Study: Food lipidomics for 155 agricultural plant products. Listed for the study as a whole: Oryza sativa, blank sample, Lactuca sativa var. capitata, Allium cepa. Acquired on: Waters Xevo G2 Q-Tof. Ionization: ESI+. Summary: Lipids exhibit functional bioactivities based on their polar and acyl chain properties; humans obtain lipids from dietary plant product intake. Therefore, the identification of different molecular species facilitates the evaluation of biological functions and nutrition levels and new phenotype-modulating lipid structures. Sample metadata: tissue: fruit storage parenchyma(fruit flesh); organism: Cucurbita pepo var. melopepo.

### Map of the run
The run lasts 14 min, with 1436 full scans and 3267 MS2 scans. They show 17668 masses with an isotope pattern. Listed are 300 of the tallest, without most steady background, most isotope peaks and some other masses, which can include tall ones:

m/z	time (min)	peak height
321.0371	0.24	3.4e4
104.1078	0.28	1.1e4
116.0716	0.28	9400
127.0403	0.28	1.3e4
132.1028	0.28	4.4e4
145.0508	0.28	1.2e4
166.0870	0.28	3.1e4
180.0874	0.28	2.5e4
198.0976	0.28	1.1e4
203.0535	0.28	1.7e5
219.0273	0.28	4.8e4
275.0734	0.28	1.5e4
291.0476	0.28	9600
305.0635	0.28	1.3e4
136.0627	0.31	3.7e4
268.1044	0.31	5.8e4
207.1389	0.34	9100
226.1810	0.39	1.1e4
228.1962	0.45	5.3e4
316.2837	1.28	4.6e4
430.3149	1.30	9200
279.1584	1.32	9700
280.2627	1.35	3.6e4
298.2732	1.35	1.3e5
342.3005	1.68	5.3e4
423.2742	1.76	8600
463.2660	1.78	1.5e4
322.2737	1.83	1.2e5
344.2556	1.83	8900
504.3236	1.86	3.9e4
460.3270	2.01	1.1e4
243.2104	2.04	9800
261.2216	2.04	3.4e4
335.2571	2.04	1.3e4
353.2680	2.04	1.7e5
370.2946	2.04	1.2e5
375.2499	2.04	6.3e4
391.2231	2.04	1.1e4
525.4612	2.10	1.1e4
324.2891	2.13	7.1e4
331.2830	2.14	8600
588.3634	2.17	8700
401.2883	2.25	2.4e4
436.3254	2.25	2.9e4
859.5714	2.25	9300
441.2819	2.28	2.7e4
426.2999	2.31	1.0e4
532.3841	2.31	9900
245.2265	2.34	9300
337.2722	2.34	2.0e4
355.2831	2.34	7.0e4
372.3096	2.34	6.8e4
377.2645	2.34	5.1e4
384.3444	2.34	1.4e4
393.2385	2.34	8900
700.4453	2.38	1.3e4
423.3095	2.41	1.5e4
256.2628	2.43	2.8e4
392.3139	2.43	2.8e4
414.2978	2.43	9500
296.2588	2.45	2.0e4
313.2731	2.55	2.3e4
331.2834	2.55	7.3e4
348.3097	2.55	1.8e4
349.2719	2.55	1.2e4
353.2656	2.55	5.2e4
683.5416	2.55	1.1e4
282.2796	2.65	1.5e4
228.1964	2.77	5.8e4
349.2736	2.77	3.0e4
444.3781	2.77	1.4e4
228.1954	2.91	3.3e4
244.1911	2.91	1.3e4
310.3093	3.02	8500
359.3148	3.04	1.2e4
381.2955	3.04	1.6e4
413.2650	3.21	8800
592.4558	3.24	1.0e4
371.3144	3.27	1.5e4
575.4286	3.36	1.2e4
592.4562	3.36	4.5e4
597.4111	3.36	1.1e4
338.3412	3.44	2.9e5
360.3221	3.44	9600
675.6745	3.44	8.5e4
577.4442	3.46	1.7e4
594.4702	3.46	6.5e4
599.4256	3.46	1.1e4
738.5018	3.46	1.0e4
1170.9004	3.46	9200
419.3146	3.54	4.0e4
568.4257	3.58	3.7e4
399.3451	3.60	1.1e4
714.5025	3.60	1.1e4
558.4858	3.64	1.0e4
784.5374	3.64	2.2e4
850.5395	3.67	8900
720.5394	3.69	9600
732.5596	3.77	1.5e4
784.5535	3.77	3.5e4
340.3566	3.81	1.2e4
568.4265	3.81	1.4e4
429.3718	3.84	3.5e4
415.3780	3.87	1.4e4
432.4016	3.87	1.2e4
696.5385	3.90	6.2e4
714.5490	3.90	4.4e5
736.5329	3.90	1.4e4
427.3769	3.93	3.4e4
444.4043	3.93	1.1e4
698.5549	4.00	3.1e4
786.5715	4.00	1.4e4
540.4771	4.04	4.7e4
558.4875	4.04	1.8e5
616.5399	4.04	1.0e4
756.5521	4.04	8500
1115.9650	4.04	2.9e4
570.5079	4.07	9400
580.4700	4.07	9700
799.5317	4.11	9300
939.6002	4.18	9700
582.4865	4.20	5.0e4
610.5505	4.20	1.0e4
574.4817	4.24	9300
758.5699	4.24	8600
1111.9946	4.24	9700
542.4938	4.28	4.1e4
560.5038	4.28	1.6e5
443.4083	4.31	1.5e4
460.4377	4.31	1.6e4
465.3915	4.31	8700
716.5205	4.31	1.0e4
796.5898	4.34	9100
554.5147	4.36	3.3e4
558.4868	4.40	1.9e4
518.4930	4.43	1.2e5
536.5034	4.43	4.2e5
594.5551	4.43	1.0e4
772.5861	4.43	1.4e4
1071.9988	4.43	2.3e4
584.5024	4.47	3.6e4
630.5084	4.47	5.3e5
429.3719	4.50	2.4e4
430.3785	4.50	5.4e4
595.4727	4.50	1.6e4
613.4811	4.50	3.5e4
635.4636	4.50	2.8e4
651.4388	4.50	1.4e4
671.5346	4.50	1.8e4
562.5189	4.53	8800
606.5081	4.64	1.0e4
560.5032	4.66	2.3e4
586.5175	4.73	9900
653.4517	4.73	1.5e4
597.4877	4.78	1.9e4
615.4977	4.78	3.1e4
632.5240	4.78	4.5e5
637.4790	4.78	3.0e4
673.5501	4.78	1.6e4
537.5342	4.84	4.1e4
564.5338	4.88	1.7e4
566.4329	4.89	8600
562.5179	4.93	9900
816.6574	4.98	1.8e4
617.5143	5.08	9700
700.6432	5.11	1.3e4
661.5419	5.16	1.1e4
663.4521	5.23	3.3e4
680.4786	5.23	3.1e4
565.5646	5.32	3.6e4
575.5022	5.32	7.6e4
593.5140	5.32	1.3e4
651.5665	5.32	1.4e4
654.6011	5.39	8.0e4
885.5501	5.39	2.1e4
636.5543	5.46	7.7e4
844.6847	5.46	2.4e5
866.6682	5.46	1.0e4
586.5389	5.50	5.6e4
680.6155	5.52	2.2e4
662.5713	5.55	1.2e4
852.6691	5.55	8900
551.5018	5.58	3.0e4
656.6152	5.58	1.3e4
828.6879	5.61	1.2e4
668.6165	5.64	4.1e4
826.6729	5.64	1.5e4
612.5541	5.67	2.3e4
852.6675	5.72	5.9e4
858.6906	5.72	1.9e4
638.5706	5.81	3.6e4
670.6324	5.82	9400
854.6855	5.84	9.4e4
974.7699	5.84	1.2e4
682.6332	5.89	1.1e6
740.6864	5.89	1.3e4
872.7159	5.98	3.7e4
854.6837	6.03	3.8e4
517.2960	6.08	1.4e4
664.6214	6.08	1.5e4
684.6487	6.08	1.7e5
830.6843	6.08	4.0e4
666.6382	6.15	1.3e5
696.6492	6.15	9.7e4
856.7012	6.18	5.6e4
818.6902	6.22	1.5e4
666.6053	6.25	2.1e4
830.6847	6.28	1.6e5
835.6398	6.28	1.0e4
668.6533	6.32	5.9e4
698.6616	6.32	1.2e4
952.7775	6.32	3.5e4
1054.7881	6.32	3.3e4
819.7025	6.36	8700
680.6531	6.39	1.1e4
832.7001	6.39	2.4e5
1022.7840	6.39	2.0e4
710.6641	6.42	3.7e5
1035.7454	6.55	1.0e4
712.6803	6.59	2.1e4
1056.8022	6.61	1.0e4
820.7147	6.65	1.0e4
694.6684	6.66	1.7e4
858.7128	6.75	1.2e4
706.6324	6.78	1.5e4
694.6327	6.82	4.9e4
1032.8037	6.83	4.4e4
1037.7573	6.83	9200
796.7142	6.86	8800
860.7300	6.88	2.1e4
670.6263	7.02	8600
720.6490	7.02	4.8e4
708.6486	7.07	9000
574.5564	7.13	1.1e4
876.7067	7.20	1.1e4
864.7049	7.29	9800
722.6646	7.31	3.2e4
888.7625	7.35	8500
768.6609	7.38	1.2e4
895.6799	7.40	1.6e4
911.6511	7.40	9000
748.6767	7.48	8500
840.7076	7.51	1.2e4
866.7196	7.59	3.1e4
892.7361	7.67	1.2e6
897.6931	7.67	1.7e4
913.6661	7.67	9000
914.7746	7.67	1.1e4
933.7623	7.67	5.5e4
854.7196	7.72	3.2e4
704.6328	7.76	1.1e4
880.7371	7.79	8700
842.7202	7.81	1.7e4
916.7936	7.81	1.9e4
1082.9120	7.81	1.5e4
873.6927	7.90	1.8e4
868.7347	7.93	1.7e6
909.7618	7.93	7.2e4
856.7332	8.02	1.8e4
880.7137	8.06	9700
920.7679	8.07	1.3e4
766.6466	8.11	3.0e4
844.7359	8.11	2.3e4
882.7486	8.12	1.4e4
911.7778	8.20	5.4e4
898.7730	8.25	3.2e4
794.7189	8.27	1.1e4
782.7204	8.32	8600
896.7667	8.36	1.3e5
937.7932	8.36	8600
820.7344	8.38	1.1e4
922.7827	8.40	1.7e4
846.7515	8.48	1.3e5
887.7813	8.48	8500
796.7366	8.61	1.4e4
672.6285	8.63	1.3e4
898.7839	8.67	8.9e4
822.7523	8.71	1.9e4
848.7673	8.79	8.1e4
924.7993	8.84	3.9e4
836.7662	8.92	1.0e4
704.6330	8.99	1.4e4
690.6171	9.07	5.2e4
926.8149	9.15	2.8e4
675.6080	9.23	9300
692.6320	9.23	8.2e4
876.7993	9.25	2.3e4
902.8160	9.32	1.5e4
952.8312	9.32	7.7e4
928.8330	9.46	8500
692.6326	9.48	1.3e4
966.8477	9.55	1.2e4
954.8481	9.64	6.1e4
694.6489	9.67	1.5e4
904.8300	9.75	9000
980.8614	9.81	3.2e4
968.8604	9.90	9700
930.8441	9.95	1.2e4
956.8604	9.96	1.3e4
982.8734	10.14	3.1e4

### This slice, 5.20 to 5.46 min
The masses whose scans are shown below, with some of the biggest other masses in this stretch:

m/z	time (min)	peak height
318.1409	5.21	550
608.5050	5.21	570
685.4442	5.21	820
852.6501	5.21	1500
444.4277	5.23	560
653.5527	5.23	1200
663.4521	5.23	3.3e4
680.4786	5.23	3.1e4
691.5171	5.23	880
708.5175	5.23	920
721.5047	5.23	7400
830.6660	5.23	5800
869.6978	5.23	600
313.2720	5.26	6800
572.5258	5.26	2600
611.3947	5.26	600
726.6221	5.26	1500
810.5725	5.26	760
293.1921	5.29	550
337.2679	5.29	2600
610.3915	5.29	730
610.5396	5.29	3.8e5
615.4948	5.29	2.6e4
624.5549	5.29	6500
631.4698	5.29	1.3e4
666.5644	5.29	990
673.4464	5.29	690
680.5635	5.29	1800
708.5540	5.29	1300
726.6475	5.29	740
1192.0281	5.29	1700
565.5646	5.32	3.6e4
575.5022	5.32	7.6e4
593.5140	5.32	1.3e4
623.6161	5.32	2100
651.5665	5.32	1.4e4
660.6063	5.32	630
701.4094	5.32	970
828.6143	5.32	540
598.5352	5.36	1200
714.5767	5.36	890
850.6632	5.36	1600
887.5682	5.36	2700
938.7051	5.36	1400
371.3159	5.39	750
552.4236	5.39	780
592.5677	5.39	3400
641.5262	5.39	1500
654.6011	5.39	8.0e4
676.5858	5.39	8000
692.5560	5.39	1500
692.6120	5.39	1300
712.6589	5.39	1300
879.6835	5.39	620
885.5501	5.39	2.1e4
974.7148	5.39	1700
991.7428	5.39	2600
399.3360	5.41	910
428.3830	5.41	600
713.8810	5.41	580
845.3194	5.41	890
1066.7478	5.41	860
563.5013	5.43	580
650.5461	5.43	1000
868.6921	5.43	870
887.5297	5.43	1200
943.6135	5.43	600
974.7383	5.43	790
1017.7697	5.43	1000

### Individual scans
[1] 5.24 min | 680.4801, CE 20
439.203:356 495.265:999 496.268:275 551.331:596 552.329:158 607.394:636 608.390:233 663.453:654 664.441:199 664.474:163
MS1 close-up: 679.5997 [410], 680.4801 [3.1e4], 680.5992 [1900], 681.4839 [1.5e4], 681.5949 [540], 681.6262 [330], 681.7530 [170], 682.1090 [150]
Best ion formula, uncertain: C42H67NO4P+. Estimated probability 0.74. Likely class: Organic phosphoric acids and derivatives.
Peak formulas, by exact mass: m/z 663.453 C42H64O4P+ | m/z 608.390 C37H55NO4P+ | m/z 607.394 C38H56O4P+ | m/z 552.329 C33H47NO4P+ | m/z 551.331 C34H48O4P+ | m/z 495.265 C30H40O4P+ | m/z 439.203 C26H32O4P+

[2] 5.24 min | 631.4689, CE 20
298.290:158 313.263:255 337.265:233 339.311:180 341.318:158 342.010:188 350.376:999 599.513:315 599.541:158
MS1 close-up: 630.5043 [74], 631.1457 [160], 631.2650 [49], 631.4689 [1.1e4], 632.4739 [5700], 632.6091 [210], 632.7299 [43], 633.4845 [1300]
The ion is C37H68KO5+. Another ion of the same compound would help confirm this.

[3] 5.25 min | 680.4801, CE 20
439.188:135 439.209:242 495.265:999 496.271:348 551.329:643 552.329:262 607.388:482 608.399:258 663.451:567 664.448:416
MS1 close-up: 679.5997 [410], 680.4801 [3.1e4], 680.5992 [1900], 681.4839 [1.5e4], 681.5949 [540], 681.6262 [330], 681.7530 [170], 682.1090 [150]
Best ion formula, uncertain: C42H67NO4P+. Estimated probability 0.86. Likely class: Organic phosphoric acids and derivatives.
Peak formulas, by exact mass: m/z 664.448 C41H63NO4P+ | m/z 663.451 C42H64O4P+ | m/z 607.388 C38H56O4P+ | m/z 552.329 C33H47NO4P+ | m/z 551.329 C34H48O4P+ | m/z 495.265 C30H40O4P+

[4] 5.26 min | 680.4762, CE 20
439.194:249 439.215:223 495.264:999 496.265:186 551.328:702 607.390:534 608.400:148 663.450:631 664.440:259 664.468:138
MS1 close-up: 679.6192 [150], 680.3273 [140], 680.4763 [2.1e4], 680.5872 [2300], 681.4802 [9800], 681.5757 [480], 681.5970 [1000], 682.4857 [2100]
[M+NH4]+ of C42H63O4P, probably Tris(2,4-di-tert-butylphenyl)phosphate, CC(C)(C)c1ccc(OP(=O)(Oc2ccc(C(C)(C)C)cc2C(C)(C)C)Oc2ccc(C(C)(C)C)cc2C(C)(C)C)c(C(C)(C)C)c1. Estimated probability 0.79. Likely class: Organic phosphoric acids and derivatives.
Peak formulas, by exact mass: m/z 663.450 C42H64O4P+ | m/z 607.390 C38H56O4P+ | m/z 551.328 C34H48O4P+ | m/z 495.264 C30H40O4P+
Structure candidates for C42H63O4P [M+NH4]+, most likely first: 79% Tris(2,4-di-tert-butylphenyl)phosphate, CC(C)(C)c1ccc(OP(=O)(Oc2ccc(C(C)(C)C)cc2C(C)(C)C)Oc2ccc(C(C)(C)C)cc2C(C)(C)C)c(C(C)(C)C)c1 | 21% none of these

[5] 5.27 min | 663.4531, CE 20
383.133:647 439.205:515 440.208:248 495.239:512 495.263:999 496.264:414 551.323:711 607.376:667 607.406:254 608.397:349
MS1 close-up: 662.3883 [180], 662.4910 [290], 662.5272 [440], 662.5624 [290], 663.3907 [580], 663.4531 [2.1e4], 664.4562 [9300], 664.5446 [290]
Elutes with scan 4, and the two masses fit one molecule, C42H63O4P, as [M+NH4]+ there and [M+H]+ here. That would make the ion C42H64O4P+.
Peak formulas, by exact mass: m/z 551.323 C34H48O4P+ | m/z 495.263 C30H40O4P+ | m/z 439.205 C26H32O4P+
Structure candidates for C42H63O4P [M+H]+, most likely first: 43% Tris(2,4-di-tert-butylphenyl)phosphate, CC(C)(C)c1ccc(OP(=O)(Oc2ccc(C(C)(C)C)cc2C(C)(C)C)Oc2ccc(C(C)(C)C)cc2C(C)(C)C)c(C(C)(C)C)c1 | 4% tris(2,6-ditert-butylphenyl) phosphate, CC(C)(C)c1cccc(C(C)(C)C)c1OP(=O)(Oc1c(C(C)(C)C)cccc1C(C)(C)C)Oc1c(C(C)(C)C)cccc1C(C)(C)C | 53% none of these

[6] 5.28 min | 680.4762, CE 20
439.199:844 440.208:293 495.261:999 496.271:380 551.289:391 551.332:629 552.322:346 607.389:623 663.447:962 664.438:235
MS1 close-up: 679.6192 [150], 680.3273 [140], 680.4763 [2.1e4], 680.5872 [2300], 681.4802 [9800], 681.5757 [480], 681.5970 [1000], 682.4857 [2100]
Best ion formula, uncertain: C42H67NO4P+. Estimated probability 0.74.
Peak formulas, by exact mass: m/z 663.447 C42H64O4P+ | m/z 607.389 C38H56O4P+ | m/z 552.322 C33H47NO4P+ | m/z 551.332 C34H48O4P+ | m/z 495.261 C30H40O4P+

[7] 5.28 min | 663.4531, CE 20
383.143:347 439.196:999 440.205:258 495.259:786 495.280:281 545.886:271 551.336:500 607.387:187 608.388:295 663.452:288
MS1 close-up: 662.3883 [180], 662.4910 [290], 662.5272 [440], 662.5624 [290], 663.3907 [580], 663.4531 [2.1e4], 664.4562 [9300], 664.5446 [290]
Comes out with scan 4, and the two masses fit one molecule, C42H63O4P, as [M+NH4]+ there and [M+H]+ here. That would make the ion C42H64O4P+.

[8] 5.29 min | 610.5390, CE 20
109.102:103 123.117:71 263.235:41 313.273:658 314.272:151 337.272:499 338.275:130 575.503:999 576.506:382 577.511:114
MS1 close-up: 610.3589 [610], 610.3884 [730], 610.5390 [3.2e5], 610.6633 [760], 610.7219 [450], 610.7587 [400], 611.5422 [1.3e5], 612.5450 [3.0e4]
Comes out with scan 2, and the two masses fit one molecule, C37H68O5, as [M+K]+ there and [M+NH4]+ here. The fragments point to diacylglycerol: DG 16:0_18:2, C37H68O5, [M+NH4]+. Chain lengths come from the fragments; sn-positions and double-bond positions are open.
Peak formulas, by exact mass: m/z 575.503 C37H67O4+ | m/z 337.272 C21H37O3+ | m/z 313.273 C19H37O3+ | m/z 263.235 C18H31O+ | m/z 123.117 C9H15+ | m/z 109.102 C8H13+

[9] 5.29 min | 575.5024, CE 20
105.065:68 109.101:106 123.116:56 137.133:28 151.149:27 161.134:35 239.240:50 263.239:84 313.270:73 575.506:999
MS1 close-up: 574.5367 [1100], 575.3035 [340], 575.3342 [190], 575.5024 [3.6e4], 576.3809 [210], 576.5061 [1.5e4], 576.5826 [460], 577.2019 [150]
Elutes with scan 8, which has this ion among its fragments, so it may be a piece broken off in the ion source. Going by this scan only: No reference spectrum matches. Formula: undetermined. Small ions: 151.149 C11H19+.

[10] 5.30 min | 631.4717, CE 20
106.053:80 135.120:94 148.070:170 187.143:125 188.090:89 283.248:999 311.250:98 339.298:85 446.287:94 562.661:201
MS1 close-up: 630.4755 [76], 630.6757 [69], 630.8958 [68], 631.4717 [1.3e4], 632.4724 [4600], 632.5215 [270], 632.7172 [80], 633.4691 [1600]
Appears at about the same time as scan 8, and the two masses fit one molecule, C37H68O5, as [M+NH4]+ there and [M+K]+ here. The ion is then C37H68KO5+.

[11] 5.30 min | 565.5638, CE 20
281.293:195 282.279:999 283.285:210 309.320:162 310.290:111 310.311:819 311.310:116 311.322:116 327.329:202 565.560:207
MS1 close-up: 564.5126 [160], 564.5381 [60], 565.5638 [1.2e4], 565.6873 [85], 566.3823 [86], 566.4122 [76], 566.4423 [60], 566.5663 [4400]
Likely N-[2-(hexadecanoylamino)ethyl]octadecanamide, CCCCCCCCCCCCCCCCCC(=O)NCCNC(=O)CCCCCCCCCCCCCCC or a close isomer (C36H72N2O2, [M+H]+). Estimated probability 0.71.
Peak formulas, by exact mass: m/z 565.560 precursor | m/z 327.329 C21H43O2+ | m/z 310.311 C20H40NO+ | m/z 282.279 C18H36NO+ | m/z 281.293 C18H37N2+

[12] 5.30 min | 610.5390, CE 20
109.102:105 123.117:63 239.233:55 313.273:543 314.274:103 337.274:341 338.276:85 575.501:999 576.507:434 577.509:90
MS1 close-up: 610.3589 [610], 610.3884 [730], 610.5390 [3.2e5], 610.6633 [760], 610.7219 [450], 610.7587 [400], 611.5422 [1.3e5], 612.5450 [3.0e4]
Elutes with scan 2, and the two masses fit one molecule, C37H68O5, as [M+K]+ there and [M+NH4]+ here. [M+NH4]+ of DG 16:0_18:2, C37H68O5 (rule-based lipid annotation). Double-bond positions are not determined.
Peak formulas, by exact mass: m/z 575.501 C37H67O4+ | m/z 337.274 C21H37O3+ | m/z 313.273 C19H37O3+ | m/z 123.117 C9H15+ | m/z 109.102 C8H13+

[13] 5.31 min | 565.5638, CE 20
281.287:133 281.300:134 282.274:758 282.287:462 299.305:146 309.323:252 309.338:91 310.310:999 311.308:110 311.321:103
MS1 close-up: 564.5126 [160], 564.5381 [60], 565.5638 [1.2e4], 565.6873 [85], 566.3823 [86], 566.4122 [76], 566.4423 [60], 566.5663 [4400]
[M+H]+ of C36H72N2O2; a weak lead is N-[2-(hexadecanoylamino)ethyl]octadecanamide, CCCCCCCCCCCCCCCCCC(=O)NCCNC(=O)CCCCCCCCCCCCCCC or something close to it. Estimated probability 0.64.
Peak formulas, by exact mass: m/z 311.308 C19H39N2O+ | m/z 310.310 C20H40NO+ | m/z 309.323 C20H41N2+ | m/z 299.305 C18H39N2O+

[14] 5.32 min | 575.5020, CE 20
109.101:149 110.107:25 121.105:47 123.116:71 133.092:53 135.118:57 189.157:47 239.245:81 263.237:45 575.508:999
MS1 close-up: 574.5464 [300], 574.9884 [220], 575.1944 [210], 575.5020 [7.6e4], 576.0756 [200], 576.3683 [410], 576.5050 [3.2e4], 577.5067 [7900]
Comes out with scan 8, which has this ion among its fragments, so it may be a piece broken off in the ion source. Going by this scan only: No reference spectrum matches. Formula: undetermined. Small ions: 135.118 C10H15+, 109.101 C8H13+.

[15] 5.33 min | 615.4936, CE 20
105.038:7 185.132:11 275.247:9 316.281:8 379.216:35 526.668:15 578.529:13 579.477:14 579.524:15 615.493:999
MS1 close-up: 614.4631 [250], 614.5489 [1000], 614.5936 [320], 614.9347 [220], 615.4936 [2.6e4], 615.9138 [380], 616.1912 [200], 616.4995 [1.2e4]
Elutes with scan 8, and the two masses fit one molecule, C37H68O5, as [M+NH4]+ there and [M+Na]+ here. So this ion is probably C37H68NaO5+.

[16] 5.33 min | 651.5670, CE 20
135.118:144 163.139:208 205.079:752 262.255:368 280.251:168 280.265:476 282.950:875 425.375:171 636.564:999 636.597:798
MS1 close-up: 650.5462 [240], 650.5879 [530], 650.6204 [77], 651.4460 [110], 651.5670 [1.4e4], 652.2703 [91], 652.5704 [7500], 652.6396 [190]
Best ion formula, uncertain: C39H75N2O5+. Another ion of the same compound would help confirm this. Some main peaks are unassigned, so the spectrum may be mixed.

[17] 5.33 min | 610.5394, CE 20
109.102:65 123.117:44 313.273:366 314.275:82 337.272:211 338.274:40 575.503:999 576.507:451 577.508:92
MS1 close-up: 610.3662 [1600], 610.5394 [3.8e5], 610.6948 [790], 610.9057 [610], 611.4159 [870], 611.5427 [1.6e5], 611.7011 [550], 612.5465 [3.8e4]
Appears at about the same time as scan 2, and the two masses fit one molecule, C37H68O5, as [M+K]+ there and [M+NH4]+ here. Level 3: DG 16:0_18:2 | C37H68O5 | [M+NH4]+.
Peak formulas, by exact mass: m/z 575.503 C37H67O4+ | m/z 337.272 C21H37O3+ | m/z 313.273 C19H37O3+ | m/z 123.117 C9H15+ | m/z 109.102 C8H13+

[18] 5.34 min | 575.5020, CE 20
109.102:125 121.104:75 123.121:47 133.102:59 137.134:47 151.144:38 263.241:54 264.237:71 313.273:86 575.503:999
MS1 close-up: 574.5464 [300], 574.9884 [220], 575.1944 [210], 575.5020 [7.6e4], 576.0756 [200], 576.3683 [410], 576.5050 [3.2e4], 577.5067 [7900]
Comes out with scan 8, which has this ion among its fragments, so it may be a piece broken off in the ion source. From this scan alone: Best ion formula, uncertain: C37H67O4+.

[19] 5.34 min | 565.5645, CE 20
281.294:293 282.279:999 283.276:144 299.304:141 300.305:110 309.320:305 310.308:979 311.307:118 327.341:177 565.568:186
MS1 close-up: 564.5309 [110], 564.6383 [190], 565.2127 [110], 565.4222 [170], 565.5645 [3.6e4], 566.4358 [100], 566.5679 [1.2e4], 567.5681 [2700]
Likely N-[2-(hexadecanoylamino)ethyl]octadecanamide, CCCCCCCCCCCCCCCCCC(=O)NCCNC(=O)CCCCCCCCCCCCCCC or a close isomer (C36H72N2O2, [M+H]+). Estimated probability 0.72.
Peak formulas, by exact mass: m/z 565.568 precursor | m/z 311.307 C19H39N2O+ | m/z 310.308 C20H40NO+ | m/z 299.304 C18H39N2O+ | m/z 283.276 C17H35N2O+ | m/z 282.279 C18H36NO+ | m/z 281.294 C18H37N2+

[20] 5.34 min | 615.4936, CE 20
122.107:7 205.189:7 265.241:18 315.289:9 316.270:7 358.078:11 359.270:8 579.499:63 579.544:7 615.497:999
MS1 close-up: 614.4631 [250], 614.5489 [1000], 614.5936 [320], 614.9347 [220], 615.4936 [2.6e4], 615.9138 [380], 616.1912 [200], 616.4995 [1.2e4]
Comes out with scan 8, and the two masses fit one molecule, C37H68O5, as [M+NH4]+ there and [M+Na]+ here. So this ion is probably C37H68NaO5+.
Peak formulas, by exact mass: m/z 615.497 precursor | m/z 315.289 C19H39O3+

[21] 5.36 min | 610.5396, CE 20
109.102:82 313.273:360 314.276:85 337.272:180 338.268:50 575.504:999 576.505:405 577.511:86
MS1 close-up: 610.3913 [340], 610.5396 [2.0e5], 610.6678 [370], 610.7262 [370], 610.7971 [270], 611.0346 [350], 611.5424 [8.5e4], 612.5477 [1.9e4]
Comes out with scan 2, and the two masses fit one molecule, C37H68O5, as [M+K]+ there and [M+NH4]+ here. [M+NH4]+ of DG 16:0_18:2, C37H68O5 (rule-based lipid annotation).
Peak formulas, by exact mass: m/z 575.504 C37H67O4+ | m/z 338.268 C20H36NO3+ | m/z 337.272 C21H37O3+ | m/z 313.273 C19H37O3+ | m/z 109.102 C8H13+

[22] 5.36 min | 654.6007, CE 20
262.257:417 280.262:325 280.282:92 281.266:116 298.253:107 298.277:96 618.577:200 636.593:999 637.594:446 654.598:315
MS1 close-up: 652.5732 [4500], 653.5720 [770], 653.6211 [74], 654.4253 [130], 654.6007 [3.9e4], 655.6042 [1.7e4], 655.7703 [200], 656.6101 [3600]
C40H80NO5+; most likely C40H79NO5 as [M+H]+. No structure assigned. Estimated probability 0.96. Likely class: Sphingolipids.
Peak formulas, by exact mass: m/z 654.598 precursor | m/z 636.593 C40H78NO4+ | m/z 618.577 C40H76NO3+ | m/z 298.277 C18H36NO2+ | m/z 298.253 C21H32N+ | m/z 280.262 C18H34NO+

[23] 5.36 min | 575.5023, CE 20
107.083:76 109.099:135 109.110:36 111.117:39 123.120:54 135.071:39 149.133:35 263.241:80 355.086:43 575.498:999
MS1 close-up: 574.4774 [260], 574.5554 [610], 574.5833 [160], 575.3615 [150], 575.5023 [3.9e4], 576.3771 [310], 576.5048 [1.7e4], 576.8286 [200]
Elutes with scan 8, which has this ion among its fragments, so it may be a piece broken off in the ion source. Going by this scan only: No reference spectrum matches. Formula: undetermined. Small ions: 149.133 C11H17+, 111.117 C8H15+.

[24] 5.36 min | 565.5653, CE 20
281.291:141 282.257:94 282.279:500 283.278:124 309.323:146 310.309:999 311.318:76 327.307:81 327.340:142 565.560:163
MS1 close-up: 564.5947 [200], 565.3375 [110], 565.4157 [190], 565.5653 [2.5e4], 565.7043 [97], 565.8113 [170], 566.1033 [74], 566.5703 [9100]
Likely N-[2-(hexadecanoylamino)ethyl]octadecanamide, CCCCCCCCCCCCCCCCCC(=O)NCCNC(=O)CCCCCCCCCCCCCCC or a close isomer (C36H72N2O2, [M+H]+). Estimated probability 0.72.
Peak formulas, by exact mass: m/z 310.309 C20H40NO+ | m/z 282.279 C18H36NO+

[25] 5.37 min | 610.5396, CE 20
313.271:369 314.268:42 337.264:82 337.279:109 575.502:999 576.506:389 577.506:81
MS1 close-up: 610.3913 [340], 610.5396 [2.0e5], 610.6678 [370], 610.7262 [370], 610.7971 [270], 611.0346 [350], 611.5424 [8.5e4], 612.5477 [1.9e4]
Elutes with scan 2, and the two masses fit one molecule, C37H68O5, as [M+K]+ there and [M+NH4]+ here. That would make the ion C37H72NO5+.
Peak formulas, by exact mass: m/z 575.502 C37H67O4+ | m/z 314.268 C18H36NO3+ | m/z 313.271 C19H37O3+

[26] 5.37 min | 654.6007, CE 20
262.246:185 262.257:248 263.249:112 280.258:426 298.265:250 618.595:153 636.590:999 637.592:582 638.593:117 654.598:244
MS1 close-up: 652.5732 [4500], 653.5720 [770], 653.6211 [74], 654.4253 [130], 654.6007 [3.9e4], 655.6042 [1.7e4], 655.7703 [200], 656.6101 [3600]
Best ion formula, uncertain: C40H80NO5+. This scan alone may not settle the call. Some main peaks are unassigned, so the spectrum may be mixed.

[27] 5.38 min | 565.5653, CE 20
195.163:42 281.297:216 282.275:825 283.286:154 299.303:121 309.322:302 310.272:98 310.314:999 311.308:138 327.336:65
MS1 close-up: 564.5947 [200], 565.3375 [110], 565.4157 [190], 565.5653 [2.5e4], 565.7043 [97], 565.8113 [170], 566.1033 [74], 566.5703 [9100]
The ion is C36H73N2O2+. This scan alone may not settle the call. Some main peaks are unassigned, so the spectrum may be mixed.

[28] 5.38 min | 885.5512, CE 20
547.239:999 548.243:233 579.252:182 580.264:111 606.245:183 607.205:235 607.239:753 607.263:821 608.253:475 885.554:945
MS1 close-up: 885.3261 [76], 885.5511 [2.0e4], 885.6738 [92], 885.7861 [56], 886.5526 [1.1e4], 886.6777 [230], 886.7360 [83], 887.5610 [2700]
C55H73N4O6+; most likely C55H72N4O6 as [M+H]+. No structure assigned. Estimated probability 0.84. Likely class: Tetrapyrroles and derivatives. This scan alone may not settle the call.
Peak formulas, by exact mass: m/z 885.554 precursor | m/z 580.264 C36H38NO6+ | m/z 579.252 C35H35N2O6+ | m/z 547.239 C33H31N4O4+

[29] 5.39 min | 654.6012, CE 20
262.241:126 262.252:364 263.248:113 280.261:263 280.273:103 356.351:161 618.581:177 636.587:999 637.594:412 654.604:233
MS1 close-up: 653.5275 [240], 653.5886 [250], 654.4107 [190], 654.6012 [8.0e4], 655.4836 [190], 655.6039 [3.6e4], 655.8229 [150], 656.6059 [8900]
A weak lead: Cer 40:1;O4, C40H79NO5, [M+H]+. Estimated probability 0.58.
Peak formulas, by exact mass: m/z 654.604 precursor | m/z 636.587 C40H78NO4+ | m/z 618.581 C40H76NO3+ | m/z 356.351 C22H46NO2+ | m/z 280.261 C18H34NO+ | m/z 262.252 C18H32N+

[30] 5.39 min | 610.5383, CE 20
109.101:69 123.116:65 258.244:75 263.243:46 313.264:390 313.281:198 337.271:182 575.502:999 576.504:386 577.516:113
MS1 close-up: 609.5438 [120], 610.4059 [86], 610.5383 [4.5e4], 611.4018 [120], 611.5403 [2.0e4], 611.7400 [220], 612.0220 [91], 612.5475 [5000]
Appears at about the same time as scan 2, and together they fit one molecule, C37H68O5, as [M+K]+ there and [M+NH4]+ here. The ion is then C37H72NO5+.
Peak formulas, by exact mass: m/z 575.502 C37H67O4+ | m/z 337.271 C21H37O3+ | m/z 258.244 C15H32NO2+ | m/z 123.116 C9H15+ | m/z 109.101 C8H13+

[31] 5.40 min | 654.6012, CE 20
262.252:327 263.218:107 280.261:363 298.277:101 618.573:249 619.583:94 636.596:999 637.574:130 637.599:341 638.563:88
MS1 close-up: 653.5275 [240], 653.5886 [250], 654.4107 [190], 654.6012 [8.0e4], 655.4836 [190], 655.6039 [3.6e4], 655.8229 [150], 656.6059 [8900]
C40H80NO5+; most likely C40H79NO5 as [M+H]+. No structure assigned. Estimated probability 0.96. Likely class: Sphingolipids.
Peak formulas, by exact mass: m/z 637.574 C40H77O5+ | m/z 636.596 C40H78NO4+ | m/z 298.277 C18H36NO2+ | m/z 280.261 C18H34NO+ | m/z 262.252 C18H32N+

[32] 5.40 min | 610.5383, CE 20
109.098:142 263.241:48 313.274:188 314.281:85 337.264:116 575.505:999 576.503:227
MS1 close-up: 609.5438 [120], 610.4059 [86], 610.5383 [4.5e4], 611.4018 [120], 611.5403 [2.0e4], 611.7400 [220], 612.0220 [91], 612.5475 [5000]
Comes out with scan 2, and the two masses fit one molecule, C37H68O5, as [M+K]+ there and [M+NH4]+ here. That would make the ion C37H72NO5+.
Peak formulas, by exact mass: m/z 576.503 C36H66NO4+ | m/z 575.505 C37H67O4+ | m/z 313.274 C19H37O3+

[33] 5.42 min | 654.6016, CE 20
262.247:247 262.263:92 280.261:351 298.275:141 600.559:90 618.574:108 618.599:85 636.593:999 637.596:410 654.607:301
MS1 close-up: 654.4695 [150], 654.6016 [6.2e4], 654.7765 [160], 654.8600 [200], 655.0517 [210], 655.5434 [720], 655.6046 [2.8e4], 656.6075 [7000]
C40H80NO5+; most likely C40H79NO5 as [M+H]+. No structure assigned. Estimated probability 0.96. Likely class: Sphingolipids.
Peak formulas, by exact mass: m/z 654.607 precursor | m/z 636.593 C40H78NO4+ | m/z 600.559 C36H74NO5+ | m/z 298.275 C18H36NO2+ | m/z 280.261 C18H34NO+

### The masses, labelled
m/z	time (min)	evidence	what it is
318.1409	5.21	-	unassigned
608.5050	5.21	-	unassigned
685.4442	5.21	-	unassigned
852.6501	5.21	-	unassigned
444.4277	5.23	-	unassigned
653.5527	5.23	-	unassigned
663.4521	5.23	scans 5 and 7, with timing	probably [M+H]+ of the molecule that gives 680.4786 (likely Tris(2,4-di-tert-butylphenyl)phosphate), usually a lab contaminant
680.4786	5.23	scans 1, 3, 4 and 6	likely Tris(2,4-di-tert-butylphenyl)phosphate, C42H63O4P [M+NH4]+, usually a lab contaminant
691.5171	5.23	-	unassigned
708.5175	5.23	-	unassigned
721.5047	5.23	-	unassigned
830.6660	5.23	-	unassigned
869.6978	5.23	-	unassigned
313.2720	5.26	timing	probably an in-source fragment of the molecule that gives 610.5396 (DG 16:0_18:2)
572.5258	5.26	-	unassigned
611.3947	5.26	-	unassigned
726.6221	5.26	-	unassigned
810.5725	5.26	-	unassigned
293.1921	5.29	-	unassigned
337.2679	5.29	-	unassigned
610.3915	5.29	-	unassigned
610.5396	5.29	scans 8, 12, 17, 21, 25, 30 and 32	DG 16:0_18:2, C37H68O5 [M+NH4]+
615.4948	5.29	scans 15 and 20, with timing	probably [M+Na]+ of the molecule that gives 610.5396 (DG 16:0_18:2)
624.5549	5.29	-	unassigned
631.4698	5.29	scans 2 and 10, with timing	probably [M+K]+ of the molecule that gives 610.5396 (DG 16:0_18:2)
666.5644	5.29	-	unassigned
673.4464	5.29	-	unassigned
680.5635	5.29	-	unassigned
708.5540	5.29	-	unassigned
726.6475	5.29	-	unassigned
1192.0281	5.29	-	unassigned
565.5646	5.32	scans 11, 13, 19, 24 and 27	likely N-[2-(hexadecanoylamino)ethyl]octadecanamide or an isomer, C36H72N2O2 [M+H]+, usually a lab contaminant
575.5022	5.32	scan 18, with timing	C37H67O4+, probably an in-source fragment of the molecule that gives 610.5396 (DG 16:0_18:2)
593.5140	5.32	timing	probably [M+H]+ of the molecule that gives 610.5396 (DG 16:0_18:2)
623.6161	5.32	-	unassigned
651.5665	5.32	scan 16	tentatively C39H75N2O5+ (the spectrum may be mixed)
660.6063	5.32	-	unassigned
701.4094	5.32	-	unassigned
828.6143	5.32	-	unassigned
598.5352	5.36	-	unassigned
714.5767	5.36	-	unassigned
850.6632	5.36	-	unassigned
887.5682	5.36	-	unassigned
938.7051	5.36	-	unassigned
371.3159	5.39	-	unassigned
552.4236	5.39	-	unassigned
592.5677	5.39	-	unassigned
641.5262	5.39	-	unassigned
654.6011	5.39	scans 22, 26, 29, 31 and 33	tentatively Cer 40:1;O4, C40H79NO5 [M+H]+
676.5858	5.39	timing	probably [M+Na]+ of the molecule that gives 654.6011 (tentatively Cer 40:1;O4)
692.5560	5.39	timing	probably [M+K]+ of the molecule that gives 654.6011 (tentatively Cer 40:1;O4)
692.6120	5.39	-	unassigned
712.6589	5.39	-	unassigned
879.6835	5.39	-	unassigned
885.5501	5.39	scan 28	probably C55H72N4O6 [M+H]+
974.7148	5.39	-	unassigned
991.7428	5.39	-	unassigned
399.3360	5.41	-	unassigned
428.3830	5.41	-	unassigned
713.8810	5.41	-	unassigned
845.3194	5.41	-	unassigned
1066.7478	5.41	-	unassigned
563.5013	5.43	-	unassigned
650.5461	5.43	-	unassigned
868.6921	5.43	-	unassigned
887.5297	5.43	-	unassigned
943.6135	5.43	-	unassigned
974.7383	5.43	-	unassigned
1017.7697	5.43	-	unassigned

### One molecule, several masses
- At 5.23 min, 2 masses probably come from one molecule, likely Tris(2,4-di-tert-butylphenyl)phosphate (C42H63O4P), usually a lab contaminant: 680.4786 [M+NH4]+ and 663.4521 [M+H]+.
- At 5.29 min, 6 masses probably come from one molecule, DG 16:0_18:2 (C37H68O5): 610.5396 [M+NH4]+, 593.5140 [M+H]+, 615.4948 [M+Na]+, 631.4698 [M+K]+, 313.2720 fragment and 575.5022 fragment.
- At 5.39 min, 3 masses probably come from one molecule, tentatively Cer 40:1;O4 (C40H79NO5): 654.6011 [M+H]+, 676.5858 [M+Na]+ and 692.5560 [M+K]+.